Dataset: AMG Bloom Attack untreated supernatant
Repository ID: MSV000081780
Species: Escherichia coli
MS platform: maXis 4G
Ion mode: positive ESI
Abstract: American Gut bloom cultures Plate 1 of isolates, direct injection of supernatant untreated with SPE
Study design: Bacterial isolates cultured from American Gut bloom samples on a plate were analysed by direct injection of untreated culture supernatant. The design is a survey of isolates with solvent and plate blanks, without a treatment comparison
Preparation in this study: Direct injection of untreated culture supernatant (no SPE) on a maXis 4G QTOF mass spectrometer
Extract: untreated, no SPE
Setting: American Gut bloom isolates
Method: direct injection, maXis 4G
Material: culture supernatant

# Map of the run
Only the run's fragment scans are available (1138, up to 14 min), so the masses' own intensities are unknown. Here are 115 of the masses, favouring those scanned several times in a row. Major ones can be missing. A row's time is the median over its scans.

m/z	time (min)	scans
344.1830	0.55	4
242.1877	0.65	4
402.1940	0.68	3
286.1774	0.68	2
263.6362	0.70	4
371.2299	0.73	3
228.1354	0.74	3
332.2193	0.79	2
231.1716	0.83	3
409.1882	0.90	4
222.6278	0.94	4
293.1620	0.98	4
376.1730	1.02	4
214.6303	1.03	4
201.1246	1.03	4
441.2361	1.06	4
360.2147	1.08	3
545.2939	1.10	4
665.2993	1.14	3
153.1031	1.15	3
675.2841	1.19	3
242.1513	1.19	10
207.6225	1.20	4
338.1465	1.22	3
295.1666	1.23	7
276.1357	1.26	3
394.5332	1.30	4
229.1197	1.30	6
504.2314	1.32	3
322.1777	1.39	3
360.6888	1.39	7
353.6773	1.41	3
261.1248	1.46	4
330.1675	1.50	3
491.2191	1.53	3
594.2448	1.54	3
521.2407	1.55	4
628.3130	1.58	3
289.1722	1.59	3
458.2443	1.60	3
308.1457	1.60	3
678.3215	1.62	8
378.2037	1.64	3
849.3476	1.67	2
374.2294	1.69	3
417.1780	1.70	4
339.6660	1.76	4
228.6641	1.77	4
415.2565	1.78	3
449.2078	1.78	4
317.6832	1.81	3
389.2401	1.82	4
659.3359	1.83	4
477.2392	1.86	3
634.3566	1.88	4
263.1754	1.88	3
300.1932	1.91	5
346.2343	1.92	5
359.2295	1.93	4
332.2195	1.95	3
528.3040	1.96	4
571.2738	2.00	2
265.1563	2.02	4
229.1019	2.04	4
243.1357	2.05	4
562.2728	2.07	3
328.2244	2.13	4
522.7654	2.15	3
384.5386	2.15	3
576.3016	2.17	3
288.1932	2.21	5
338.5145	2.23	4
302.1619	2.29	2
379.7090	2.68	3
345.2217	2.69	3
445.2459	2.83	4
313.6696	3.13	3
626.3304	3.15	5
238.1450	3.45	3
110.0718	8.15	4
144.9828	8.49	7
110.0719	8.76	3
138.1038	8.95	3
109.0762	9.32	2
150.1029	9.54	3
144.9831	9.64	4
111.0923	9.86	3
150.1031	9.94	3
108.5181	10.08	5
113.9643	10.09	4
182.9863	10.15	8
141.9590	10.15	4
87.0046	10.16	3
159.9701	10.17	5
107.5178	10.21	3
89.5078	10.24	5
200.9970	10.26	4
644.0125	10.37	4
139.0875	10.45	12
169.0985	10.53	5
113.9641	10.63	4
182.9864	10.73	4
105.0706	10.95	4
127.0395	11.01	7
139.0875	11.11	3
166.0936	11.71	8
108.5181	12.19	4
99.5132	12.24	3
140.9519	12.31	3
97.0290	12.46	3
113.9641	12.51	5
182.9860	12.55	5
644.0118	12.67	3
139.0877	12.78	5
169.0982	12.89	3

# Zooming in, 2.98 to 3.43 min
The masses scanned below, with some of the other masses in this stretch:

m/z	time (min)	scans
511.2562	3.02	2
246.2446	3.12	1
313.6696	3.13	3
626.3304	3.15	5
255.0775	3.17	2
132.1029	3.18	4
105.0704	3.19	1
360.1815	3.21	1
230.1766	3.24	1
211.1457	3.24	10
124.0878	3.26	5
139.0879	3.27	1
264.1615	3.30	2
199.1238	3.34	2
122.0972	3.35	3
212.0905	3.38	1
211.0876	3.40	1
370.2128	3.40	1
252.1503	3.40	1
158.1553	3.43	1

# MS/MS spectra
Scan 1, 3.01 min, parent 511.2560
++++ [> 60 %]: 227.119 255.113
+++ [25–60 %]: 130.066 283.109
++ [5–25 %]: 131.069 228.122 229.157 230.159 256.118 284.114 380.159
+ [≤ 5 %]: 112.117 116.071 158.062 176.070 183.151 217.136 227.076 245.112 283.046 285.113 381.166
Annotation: Likely formula C27H34N4O6 ([M+H]+, ion C27H35N4O6+).
Annotated peaks:
- 130.066 C9H8N+
- 227.119 C14H15N2O+
- 229.157 C11H21N2O3+
- 255.113 C15H15N2O2+
- 283.109 C16H15N2O3+
- 380.159 C21H22N3O4+

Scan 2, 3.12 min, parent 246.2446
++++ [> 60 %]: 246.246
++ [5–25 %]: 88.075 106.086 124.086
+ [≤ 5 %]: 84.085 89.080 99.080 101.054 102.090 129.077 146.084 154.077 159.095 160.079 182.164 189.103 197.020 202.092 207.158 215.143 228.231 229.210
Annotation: No confident match or formula.

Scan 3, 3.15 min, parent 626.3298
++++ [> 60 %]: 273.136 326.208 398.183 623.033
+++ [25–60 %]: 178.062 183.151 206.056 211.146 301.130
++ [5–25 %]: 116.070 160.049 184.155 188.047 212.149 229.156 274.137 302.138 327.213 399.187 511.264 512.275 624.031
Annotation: Likely formula C31H43N7O7 ([M+H]+, ion C31H44N7O7+). Likely class: Carboxylic acids and derivatives.
Annotated peaks:
- 178.062 C8H8N3O2+
- 188.047 C9H6N3O2+
- 206.056 C9H8N3O3+
- 211.146 C11H19N2O2+
- 229.156 C11H21N2O3+
- 273.136 C14H17N4O2+
- 398.183 C20H24N5O4+
- 512.275 C28H38N3O6+

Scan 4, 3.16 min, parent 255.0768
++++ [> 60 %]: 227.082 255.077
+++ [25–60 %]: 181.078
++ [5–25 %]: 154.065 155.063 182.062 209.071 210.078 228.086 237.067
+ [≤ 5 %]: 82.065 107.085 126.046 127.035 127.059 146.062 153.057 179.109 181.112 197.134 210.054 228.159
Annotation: Likely formula C14H10N2O3 ([M+H]+, ion C14H11N2O3+). A better scan would help confirm this.
Annotated peaks:
- 154.065 C11H8N+
- 209.071 C13H9N2O+ (loss of CH2O2)
- 227.082 C13H11N2O2+ (loss of CO)
- 237.067 C14H9N2O2+ (loss of H2O)
- 255.077 C14H11N2O3+ precursor
Chance of each structure for C14H10N2O3 [M+H]+:
- O=C(O)c1cc2c([nH]c3ccccc32)c(C=CO)n1 (in silico): 0.06
- 9H-Pyrido(3,4-b)indole-3-carboxylic acid, 1-acetyl-, CC(=O)c1nc(C(=O)O)cc2c1[nH]c1ccccc12: 0.05
- 5-methyl-4-oxo-1H-1,10-phenanthroline-2-carboxylic acid, Cc1cc2cccnc2c2[nH]c(C(=O)O)cc(=O)c12: 0.03
- other: 0.86

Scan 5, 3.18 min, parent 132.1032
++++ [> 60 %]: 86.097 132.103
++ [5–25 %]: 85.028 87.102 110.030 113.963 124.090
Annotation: [M+H]+ of C6H13NO2; a weak lead is Leucine, CC(C)CC(N)C(=O)O or something close to it. Likely class: Carboxylic acids and derivatives.
Annotated peaks:
- 86.097 C5H12N+ (loss of CH2O2)
- 132.103 C6H14NO2+ precursor

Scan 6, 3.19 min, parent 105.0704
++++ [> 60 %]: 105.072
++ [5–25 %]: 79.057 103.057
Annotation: Ion formula C8H9+; adduct and structure open. A better scan would help confirm this.

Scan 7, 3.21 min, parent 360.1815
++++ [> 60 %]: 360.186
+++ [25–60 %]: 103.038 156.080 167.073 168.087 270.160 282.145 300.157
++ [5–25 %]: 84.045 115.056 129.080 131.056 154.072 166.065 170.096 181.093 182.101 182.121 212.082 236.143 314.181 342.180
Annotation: Low-mass fragments fit 170.096 C12H12N+, 115.056 C9H7+, 103.038 C4H7O3+, 84.045 C4H6NO+. Possible markers: 84.045 (glutamate or glutamine fragment).

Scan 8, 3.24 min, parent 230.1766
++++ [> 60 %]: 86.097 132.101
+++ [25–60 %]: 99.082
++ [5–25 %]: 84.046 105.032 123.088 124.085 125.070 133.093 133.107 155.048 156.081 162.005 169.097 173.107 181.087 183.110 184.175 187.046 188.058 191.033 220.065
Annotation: Likely formula C12H23NO3 ([M+H]+, ion C12H24NO3+). Likely class: Carboxylic acids and derivatives. A better scan would help confirm this.
Annotated peaks:
- 84.046 C4H6NO+
- 86.097 C5H12N+
- 99.082 C6H11O+

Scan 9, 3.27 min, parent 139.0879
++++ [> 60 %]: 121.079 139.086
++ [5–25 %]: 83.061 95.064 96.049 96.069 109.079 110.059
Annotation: Ion formula C7H11N2O+; adduct and structure open. A better scan would help confirm this.

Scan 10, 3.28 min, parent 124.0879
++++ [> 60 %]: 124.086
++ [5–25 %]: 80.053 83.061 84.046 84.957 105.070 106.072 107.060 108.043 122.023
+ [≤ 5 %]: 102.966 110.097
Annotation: Best ion formula, uncertain: C6H10N3+. A better scan would help confirm this.

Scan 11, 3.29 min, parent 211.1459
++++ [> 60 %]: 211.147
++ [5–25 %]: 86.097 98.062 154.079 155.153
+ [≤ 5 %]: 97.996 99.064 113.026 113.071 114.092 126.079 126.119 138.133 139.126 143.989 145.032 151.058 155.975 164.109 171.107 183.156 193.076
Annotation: Low-mass fragments fit 114.092 C6H12NO+, 86.097 C5H12N+. Possible markers: 86.097 (leucine or isoleucine immonium).

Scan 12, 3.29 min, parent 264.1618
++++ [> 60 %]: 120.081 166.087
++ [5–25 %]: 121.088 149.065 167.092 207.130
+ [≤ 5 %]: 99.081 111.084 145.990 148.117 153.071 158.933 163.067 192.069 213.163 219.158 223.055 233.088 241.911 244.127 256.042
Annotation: [M+H]+ of Phe-C6:0 (C15H21NO3); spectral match. c1cccc(CC(NC(=O)CCCCC)C(=O)O)c1.
Annotated peaks:
- 99.081 C6H11O+ (piece *C(=O)CCCCC)
- 120.081 C8H10N+ phenylalanine immonium
- 121.088 C8H11N+•
- 166.087 C9H12NO2+ (piece *NC(Cc1ccccc1)C(=O)O)

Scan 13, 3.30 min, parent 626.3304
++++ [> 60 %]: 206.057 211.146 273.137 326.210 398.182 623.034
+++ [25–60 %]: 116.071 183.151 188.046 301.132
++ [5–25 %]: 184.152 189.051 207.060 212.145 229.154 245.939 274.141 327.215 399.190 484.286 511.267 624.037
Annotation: Likely formula C31H43N7O7 ([M+H]+, ion C31H44N7O7+). Likely class: Carboxylic acids and derivatives.
Annotated peaks:
- 116.071 C5H10NO2+
- 183.151 C10H19N2O+
- 188.046 C9H6N3O2+
- 206.057 C9H8N3O3+
- 211.146 C11H19N2O2+
- 212.145 C15H18N+
- 301.132 C15H17N4O3+
- 398.182 C20H24N5O4+
- 511.267 C26H35N6O5+

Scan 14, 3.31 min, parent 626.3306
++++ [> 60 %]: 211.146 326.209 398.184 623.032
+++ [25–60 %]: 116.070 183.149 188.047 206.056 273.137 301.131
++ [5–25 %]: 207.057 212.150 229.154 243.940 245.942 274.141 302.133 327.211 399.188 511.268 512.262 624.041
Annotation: Likely formula C31H43N7O7 ([M+H]+, ion C31H44N7O7+). Likely class: Carboxylic acids and derivatives.
Annotated peaks:
- 116.070 C5H10NO2+
- 183.149 C10H19N2O+
- 188.047 C9H6N3O2+
- 206.056 C9H8N3O3+
- 211.146 C11H19N2O2+
- 398.184 C20H24N5O4+
- 512.262 C25H34N7O5+

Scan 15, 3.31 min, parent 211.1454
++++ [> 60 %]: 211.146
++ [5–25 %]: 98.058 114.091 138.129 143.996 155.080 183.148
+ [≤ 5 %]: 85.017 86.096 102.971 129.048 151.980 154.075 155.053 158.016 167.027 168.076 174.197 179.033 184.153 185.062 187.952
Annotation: Ion formula C11H19N2O2+; adduct and structure open.

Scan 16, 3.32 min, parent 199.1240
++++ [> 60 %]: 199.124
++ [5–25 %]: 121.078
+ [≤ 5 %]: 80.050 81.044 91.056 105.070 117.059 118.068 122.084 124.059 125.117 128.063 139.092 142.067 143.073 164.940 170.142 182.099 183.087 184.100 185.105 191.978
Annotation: Ion formula C13H15N2+; adduct and structure open. A better scan would help confirm this.

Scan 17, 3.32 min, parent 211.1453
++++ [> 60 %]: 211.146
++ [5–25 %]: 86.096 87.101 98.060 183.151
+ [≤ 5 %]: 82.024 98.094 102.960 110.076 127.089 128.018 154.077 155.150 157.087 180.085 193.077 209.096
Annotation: Likely formula C11H18N2O2 ([M+H]+, ion C11H19N2O2+).

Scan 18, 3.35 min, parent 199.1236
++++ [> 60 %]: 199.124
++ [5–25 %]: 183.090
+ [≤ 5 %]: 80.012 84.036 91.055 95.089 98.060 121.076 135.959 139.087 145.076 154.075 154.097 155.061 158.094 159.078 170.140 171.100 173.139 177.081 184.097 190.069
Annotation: Likely formula C13H14N2 ([M+H]+, ion C13H15N2+).

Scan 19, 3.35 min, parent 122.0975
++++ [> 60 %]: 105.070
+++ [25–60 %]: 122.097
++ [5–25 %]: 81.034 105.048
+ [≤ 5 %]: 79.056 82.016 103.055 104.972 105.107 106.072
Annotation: Ion formula C8H12N+; adduct and structure open. A better scan would help confirm this.
Annotated peaks:
- 105.070 C8H9+ (loss of NH3)
- 122.097 C8H12N+ precursor

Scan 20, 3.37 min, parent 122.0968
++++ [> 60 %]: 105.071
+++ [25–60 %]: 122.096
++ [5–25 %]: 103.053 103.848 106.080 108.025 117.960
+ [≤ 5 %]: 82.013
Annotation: Ion formula C8H12N+; adduct and structure open. Likely class: Benzene and substituted derivatives. A better scan would help confirm this.
Annotated peaks:
- 105.071 C8H9+ (loss of NH3)
- 122.096 C8H12N+ precursor

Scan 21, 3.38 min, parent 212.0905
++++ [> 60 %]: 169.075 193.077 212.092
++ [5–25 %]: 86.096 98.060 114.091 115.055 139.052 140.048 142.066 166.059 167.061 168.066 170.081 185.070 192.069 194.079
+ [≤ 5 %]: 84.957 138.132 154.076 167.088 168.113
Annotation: Ion formula C13H11N2O+; adduct and structure open. The selected precursor is its M+1 isotope peak.

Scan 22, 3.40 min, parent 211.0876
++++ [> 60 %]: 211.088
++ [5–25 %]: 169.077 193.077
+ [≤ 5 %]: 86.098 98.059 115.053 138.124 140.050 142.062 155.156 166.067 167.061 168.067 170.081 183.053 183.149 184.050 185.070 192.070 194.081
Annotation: [M+H]+ of C13H10N2O. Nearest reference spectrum 1-acetyl beta carboline, CC(=O)c1nccc2c1[nH]c1ccccc12; the fit is partial, so an isomer is as likely. Compound class: Alkaloids and derivatives / Harmala alkaloids.
Annotated peaks:
- 166.067 C12H8N+ (loss of CH3NO)
- 167.061 C11H7N2+ (loss of C2H4O)
- 169.077 C11H9N2+ (loss of C2H2O)
- 185.070 C11H9N2O+ (loss of C2H2)
- 193.077 C13H9N2+ (loss of H2O)
- 211.088 C13H11N2O+ precursor

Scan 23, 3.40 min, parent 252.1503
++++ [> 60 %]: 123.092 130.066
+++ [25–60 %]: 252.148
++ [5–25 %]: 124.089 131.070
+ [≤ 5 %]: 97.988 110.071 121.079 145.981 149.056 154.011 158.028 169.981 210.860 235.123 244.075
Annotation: Tentative formulas, best first: C16H18N3+, score 0.95. The first would be C16H17N3 as [M+H]+. Under C16H18N3+: fragment formulas: 130.066 C9H8N+, 123.092 C7H11N2+.

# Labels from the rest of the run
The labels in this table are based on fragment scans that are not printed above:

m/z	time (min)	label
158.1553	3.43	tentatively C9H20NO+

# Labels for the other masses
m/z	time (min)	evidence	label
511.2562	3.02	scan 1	probably C27H34N4O6 [M+H]+
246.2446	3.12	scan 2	not assigned
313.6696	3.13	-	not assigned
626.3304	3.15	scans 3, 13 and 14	probably C31H43N7O7 [M+H]+
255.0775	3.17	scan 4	probably C14H10N2O3 [M+H]+
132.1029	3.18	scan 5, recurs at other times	tentatively Leucine or an isomer, C6H13NO2 [M+H]+ (perhaps background, or a peak's tail)
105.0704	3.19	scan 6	probably C8H9+
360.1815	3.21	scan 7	not assigned
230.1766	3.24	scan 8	probably C12H23NO3 [M+H]+
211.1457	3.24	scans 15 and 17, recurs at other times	probably C11H18N2O2 [M+H]+ (perhaps background, or a peak's tail)
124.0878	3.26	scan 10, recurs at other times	tentatively C6H10N3+ (perhaps background, or a peak's tail)
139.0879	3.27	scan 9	probably C7H11N2O+
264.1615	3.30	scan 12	putatively Phe-C6:0, C15H21NO3 [M+H]+
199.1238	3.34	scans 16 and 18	probably C13H14N2 [M+H]+
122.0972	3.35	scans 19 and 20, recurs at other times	probably C8H12N+ (perhaps background, or a peak's tail)
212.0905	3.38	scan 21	perhaps an isotope peak of C13H11N2O+
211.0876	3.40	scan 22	tentatively 1-acetyl beta carboline or an isomer, C13H10N2O [M+H]+
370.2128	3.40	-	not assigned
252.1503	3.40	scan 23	not assigned